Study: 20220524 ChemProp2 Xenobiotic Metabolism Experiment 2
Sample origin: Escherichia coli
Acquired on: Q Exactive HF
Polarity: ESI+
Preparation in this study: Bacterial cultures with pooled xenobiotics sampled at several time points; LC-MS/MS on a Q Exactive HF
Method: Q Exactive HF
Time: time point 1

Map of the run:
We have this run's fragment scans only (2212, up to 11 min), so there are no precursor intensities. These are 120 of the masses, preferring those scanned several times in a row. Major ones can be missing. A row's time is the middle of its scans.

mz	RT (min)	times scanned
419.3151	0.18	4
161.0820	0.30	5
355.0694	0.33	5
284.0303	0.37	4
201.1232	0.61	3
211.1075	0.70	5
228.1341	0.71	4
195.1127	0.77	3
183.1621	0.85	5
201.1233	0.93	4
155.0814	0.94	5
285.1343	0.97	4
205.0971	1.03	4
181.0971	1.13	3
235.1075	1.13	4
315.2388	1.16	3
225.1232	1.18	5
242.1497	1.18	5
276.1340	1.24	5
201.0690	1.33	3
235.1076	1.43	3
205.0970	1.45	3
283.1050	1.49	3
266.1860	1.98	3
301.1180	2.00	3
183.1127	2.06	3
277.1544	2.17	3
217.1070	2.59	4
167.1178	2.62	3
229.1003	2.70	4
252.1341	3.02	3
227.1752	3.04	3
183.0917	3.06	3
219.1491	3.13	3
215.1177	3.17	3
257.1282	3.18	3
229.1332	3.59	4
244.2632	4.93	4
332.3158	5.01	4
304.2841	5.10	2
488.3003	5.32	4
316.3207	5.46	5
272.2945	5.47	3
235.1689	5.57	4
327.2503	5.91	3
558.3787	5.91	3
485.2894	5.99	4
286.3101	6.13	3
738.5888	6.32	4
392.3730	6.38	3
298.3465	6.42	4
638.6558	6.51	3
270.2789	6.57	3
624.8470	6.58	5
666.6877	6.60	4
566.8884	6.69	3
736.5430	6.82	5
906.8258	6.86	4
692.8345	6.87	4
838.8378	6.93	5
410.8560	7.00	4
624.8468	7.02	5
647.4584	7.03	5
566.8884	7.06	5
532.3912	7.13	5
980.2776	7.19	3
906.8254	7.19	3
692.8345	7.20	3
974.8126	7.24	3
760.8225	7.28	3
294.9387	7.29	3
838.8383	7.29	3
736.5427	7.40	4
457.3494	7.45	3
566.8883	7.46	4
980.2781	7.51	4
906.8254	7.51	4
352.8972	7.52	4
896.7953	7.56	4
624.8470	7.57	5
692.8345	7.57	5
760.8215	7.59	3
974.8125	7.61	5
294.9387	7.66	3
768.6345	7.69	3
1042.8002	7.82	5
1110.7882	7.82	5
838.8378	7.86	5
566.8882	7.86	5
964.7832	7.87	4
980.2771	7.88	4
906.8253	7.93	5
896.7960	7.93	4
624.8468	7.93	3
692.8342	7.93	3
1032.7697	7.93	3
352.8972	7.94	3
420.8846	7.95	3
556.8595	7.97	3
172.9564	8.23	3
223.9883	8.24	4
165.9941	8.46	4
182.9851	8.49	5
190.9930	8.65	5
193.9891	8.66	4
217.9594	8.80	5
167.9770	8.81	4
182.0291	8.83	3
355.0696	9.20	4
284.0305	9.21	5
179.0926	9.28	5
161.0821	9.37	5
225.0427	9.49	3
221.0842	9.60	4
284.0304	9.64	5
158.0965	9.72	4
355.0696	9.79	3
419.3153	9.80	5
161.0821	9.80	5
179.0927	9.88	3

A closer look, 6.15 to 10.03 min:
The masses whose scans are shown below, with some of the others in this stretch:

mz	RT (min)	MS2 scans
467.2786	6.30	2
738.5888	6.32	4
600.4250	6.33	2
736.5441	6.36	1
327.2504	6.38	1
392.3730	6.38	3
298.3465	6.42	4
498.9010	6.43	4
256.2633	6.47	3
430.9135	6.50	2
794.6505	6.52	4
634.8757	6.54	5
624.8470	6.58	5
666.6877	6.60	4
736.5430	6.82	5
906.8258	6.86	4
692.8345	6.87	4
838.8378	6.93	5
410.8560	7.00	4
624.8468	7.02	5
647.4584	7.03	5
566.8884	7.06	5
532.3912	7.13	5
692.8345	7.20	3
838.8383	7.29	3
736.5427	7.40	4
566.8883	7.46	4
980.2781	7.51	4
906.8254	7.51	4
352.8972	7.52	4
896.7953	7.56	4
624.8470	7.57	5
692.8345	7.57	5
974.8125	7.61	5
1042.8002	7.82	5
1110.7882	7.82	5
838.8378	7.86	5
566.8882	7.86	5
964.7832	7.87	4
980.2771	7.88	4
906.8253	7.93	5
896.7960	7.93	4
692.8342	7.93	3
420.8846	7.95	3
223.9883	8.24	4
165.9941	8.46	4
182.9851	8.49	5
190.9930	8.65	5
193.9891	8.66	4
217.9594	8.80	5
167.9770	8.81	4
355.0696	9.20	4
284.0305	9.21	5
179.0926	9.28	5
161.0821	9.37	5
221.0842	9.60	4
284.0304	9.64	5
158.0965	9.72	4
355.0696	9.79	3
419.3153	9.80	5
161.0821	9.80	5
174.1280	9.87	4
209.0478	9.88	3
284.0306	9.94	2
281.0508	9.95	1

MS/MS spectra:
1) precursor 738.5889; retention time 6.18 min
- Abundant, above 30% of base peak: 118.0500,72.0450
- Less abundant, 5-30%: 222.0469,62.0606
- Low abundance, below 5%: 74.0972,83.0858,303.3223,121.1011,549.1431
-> By mass alone: 118.0500 C4H8NO3+, 72.0450 C3H6NO+, 62.0606 C2H8NO+. Formula candidates: C43H80NO8+ 0.36. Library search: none.

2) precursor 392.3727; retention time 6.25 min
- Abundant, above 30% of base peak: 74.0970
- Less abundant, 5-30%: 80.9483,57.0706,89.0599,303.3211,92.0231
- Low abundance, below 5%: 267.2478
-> Ion formula probably C22H50NO4+. (p = 0.87). Class: Organooxygen compounds. This scan alone may not settle the call.
Assigned peaks: 57.0706 = C4H9+

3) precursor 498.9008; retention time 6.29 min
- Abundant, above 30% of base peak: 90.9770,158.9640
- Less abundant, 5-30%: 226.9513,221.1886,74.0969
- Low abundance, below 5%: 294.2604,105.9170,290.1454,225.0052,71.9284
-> Likely salt cluster ion. (p = 0.96)

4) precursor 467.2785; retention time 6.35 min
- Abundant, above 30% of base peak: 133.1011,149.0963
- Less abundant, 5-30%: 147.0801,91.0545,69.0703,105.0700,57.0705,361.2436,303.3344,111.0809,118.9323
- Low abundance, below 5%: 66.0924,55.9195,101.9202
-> Ion formula probably C29H39O5+. (p = 0.54).
Possible structures for C29H40O6 [M+H-H2O]+ (probability): CCCc1ccc(C2OC(C(O)CO)C3OC(c4ccc(CCC)cc4)OC(CCC)C3O2)cc1 23%; none of these 77%
Assigned peaks: 57.0705 = C4H9+; 69.0703 = C5H9+; 91.0545 = C7H7+; 105.0700 = C8H9+; 111.0809 = C7H11O+; 133.1011 = C10H13+; 147.0801 = C10H11O+; 149.0963 = C10H13O+

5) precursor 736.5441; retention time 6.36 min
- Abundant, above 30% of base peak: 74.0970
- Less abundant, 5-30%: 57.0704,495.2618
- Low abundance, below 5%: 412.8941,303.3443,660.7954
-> By mass alone: 74.0970 C4H12N+, 57.0704 C4H9+. Formula candidates: C53H70NO+ 0.09. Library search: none.

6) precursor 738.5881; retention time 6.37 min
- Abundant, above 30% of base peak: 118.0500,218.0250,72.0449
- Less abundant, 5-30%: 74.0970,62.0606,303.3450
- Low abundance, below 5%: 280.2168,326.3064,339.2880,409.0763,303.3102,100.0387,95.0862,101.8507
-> By mass alone: 118.0500 C4H8NO3+, 74.0970 C4H12N+, 72.0449 C3H6NO+, 62.0606 C2H8NO+. Formula: undetermined. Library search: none.

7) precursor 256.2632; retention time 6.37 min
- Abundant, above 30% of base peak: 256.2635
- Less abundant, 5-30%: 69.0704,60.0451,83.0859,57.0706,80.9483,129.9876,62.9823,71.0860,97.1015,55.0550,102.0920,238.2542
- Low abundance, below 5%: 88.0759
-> C16H34NO+; most likely C16H33NO as [M+H]+. No structure assigned. (p = 0.71).
Assigned peaks: 55.0550 = C4H7+; 57.0706 = C4H9+; 60.0451 = C2H6NO+; 69.0704 = C5H9+; 71.0860 = C5H11+; 83.0859 = C6H11+; 88.0759 = C4H10NO+; 97.1015 = C7H13+; 102.0920 = C5H12NO+; 256.2635 = C16H34NO+ (precursor)

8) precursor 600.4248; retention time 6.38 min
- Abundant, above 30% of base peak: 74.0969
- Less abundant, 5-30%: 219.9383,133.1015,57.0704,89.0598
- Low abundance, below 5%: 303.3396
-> Formula candidates: C36H58NO6+ 0.59. If C36H58NO6+: assigned ions: 133.1015 C10H13+, 74.0969 C4H12N+, 57.0704 C4H9+. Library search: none.

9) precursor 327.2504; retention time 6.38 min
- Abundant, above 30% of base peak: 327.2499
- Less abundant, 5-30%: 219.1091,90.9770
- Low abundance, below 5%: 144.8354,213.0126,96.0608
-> The ion is C17H36NaO4+. Another ion of the same compound would help confirm this.

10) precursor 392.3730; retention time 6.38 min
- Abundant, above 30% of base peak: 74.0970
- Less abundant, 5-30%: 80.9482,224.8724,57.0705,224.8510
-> Ion formula probably C22H50NO4+. (p = 0.87). Class: Organooxygen compounds. This scan alone may not settle the call.
Assigned peaks: 57.0705 = C4H9+

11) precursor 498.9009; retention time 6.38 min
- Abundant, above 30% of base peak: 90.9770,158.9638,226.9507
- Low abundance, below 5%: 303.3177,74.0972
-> Likely salt cluster ion. (p = 0.96)

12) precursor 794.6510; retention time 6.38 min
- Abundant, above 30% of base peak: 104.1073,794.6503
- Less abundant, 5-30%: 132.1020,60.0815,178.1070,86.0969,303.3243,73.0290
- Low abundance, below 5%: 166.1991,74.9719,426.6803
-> Ion formula probably C47H88NO8+. (p = 0.67).
Assigned peaks: 60.0815 = C3H10N+; 73.0290 = C3H5O2+; 86.0969 = C5H12N+; 104.1073 = C5H14NO+; 132.1020 = C6H14NO2+; 178.1070 = C7H16NO4+; 794.6503 = C47H88NO8+ (precursor)

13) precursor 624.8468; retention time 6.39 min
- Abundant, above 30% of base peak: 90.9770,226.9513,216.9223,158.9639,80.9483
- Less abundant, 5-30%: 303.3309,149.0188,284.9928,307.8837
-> Likely inorganic or metal-containing ion. (p = 0.80)

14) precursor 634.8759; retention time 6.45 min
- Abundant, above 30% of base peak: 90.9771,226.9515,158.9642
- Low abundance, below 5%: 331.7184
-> Likely salt cluster ion. (p = 0.80)

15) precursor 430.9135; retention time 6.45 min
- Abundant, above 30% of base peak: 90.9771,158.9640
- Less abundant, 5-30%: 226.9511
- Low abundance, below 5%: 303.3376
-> Likely salt cluster ion. (p = 0.84)

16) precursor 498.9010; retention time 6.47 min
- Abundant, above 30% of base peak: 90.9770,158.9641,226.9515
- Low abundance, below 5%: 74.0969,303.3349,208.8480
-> Likely salt cluster ion. (p = 0.96)

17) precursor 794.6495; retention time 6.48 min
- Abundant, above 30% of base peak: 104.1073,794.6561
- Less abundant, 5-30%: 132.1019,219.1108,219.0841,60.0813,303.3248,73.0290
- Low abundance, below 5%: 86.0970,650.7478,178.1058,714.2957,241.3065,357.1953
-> Ion formula probably C47H88NO8+. (p = 0.67).
Assigned peaks: 60.0813 = C3H10N+; 73.0290 = C3H5O2+; 86.0970 = C5H12N+; 104.1073 = C5H14NO+; 132.1019 = C6H14NO2+; 794.6561 = C47H88NO8+ (precursor)

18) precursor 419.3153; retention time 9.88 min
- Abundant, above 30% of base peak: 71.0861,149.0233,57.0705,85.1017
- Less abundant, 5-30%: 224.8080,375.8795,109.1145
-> C26H43O4+; most likely C26H42O4 as [M+H]+. No structure assigned. (p = 0.97). Class: Benzene and substituted derivatives.
Assigned peaks: 57.0705 = C4H9+; 71.0861 = C5H11+; 85.1017 = C6H13+; 149.0233 = C8H5O3+

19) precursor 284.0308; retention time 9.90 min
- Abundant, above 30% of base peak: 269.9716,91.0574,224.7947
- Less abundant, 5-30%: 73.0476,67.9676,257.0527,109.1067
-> Likely inorganic or metal-containing ion. This scan alone may not settle the call. (p = 0.63)

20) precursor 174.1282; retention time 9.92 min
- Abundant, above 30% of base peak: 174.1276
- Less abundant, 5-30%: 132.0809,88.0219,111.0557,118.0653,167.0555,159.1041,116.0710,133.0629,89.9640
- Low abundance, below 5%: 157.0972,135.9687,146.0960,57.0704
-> C12H16N+; most likely C12H15N as [M+H]+. No structure assigned.

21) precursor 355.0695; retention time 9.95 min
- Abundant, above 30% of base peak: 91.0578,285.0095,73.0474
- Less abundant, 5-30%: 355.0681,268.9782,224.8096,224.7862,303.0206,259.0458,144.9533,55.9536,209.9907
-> Likely siloxane background ion. (p = 0.95)

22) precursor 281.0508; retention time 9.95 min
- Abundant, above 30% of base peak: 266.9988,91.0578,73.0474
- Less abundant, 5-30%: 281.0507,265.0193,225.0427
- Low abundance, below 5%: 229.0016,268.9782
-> Likely siloxane background ion. (p = 0.95)

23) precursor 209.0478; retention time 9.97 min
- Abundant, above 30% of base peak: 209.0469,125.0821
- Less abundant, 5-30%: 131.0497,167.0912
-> Likely inorganic or metal-containing ion. This scan alone may not settle the call. (p = 0.78)

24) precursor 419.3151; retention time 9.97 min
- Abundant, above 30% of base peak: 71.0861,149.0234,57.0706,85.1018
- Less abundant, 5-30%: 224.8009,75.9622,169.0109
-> C26H43O4+; most likely C26H42O4 as [M+H]+. No structure assigned. (p = 0.97). Class: Benzene and substituted derivatives.
Assigned peaks: 57.0706 = C4H9+; 71.0861 = C5H11+; 85.1018 = C6H13+; 149.0234 = C8H5O3+

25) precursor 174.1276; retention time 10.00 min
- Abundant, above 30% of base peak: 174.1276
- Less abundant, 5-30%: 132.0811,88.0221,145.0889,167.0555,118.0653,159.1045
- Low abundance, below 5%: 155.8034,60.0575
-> [M+H]+ of C12H15N; best candidate, uncertain: 2,2,4-Trimethyl-1,2-dihydroquinoline, CC1=CC(C)(C)Nc2ccccc21. (p = 0.55).
Possible structures for C12H15N [M+H]+ (probability): 2,2,4-Trimethyl-1,2-dihydroquinoline, CC1=CC(C)(C)Nc2ccccc21 55%; none of these 45%
Assigned peaks: 118.0653 = C8H8N+ loss of C4H8; 132.0811 = C9H10N+ loss of C3H6; 145.0889 = C10H11N+•; 159.1045 = C11H13N+•; 174.1276 = C12H16N+ (precursor)

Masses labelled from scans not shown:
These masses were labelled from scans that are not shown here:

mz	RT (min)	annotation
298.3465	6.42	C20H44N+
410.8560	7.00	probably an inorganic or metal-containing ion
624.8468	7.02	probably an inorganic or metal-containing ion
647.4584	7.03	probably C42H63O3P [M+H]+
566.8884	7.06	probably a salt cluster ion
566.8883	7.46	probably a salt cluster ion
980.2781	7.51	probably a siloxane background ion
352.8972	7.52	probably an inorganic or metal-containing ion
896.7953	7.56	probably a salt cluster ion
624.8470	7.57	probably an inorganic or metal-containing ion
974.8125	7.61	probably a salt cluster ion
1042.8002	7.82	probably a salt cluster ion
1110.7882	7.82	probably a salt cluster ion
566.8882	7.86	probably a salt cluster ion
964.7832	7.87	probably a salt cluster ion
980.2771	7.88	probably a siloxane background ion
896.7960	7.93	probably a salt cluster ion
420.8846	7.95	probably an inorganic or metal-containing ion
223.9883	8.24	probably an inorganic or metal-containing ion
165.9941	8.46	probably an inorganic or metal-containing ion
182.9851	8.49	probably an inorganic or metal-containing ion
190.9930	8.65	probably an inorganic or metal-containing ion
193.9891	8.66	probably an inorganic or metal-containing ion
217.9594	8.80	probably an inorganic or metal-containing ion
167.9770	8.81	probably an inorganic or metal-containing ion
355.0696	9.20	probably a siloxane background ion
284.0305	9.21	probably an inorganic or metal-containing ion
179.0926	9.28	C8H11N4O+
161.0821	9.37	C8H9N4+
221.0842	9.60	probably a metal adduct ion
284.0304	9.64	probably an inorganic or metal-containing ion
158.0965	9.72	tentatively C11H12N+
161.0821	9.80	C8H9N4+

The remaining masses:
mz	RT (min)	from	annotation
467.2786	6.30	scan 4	tentatively C29H39O5+
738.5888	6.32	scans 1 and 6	unassigned
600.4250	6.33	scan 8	unassigned
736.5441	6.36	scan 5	unassigned
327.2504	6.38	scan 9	probably C17H36NaO4+
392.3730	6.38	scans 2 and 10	tentatively C22H50NO4+
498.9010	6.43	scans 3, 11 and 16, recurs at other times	probably a salt cluster ion (perhaps background, or a peak's tail)
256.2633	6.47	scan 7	probably C16H33NO [M+H]+
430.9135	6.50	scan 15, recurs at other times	probably a salt cluster ion (perhaps background, or a peak's tail)
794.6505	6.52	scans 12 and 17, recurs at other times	tentatively C47H88NO8+ (perhaps background, or a peak's tail)
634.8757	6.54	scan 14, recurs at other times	probably a salt cluster ion (perhaps background, or a peak's tail)
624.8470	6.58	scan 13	probably an inorganic or metal-containing ion
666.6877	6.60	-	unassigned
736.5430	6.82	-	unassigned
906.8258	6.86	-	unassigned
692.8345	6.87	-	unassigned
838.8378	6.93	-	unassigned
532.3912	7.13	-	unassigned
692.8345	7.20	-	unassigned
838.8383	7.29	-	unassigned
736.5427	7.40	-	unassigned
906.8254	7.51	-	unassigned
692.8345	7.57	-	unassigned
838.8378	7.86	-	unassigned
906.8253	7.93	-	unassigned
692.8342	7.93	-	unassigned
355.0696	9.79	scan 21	probably a siloxane background ion
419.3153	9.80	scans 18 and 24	probably C26H42O4 [M+H]+
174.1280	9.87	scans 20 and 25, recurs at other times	tentatively 2,2,4-Trimethyl-1,2-dihydroquinoline, C12H15N [M+H]+, usually a lab contaminant (perhaps background, or a peak's tail)
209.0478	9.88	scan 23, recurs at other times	probably an inorganic or metal-containing ion (perhaps background, or a peak's tail)
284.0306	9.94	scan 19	probably an inorganic or metal-containing ion
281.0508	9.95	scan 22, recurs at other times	probably a siloxane background ion (perhaps background, or a peak's tail)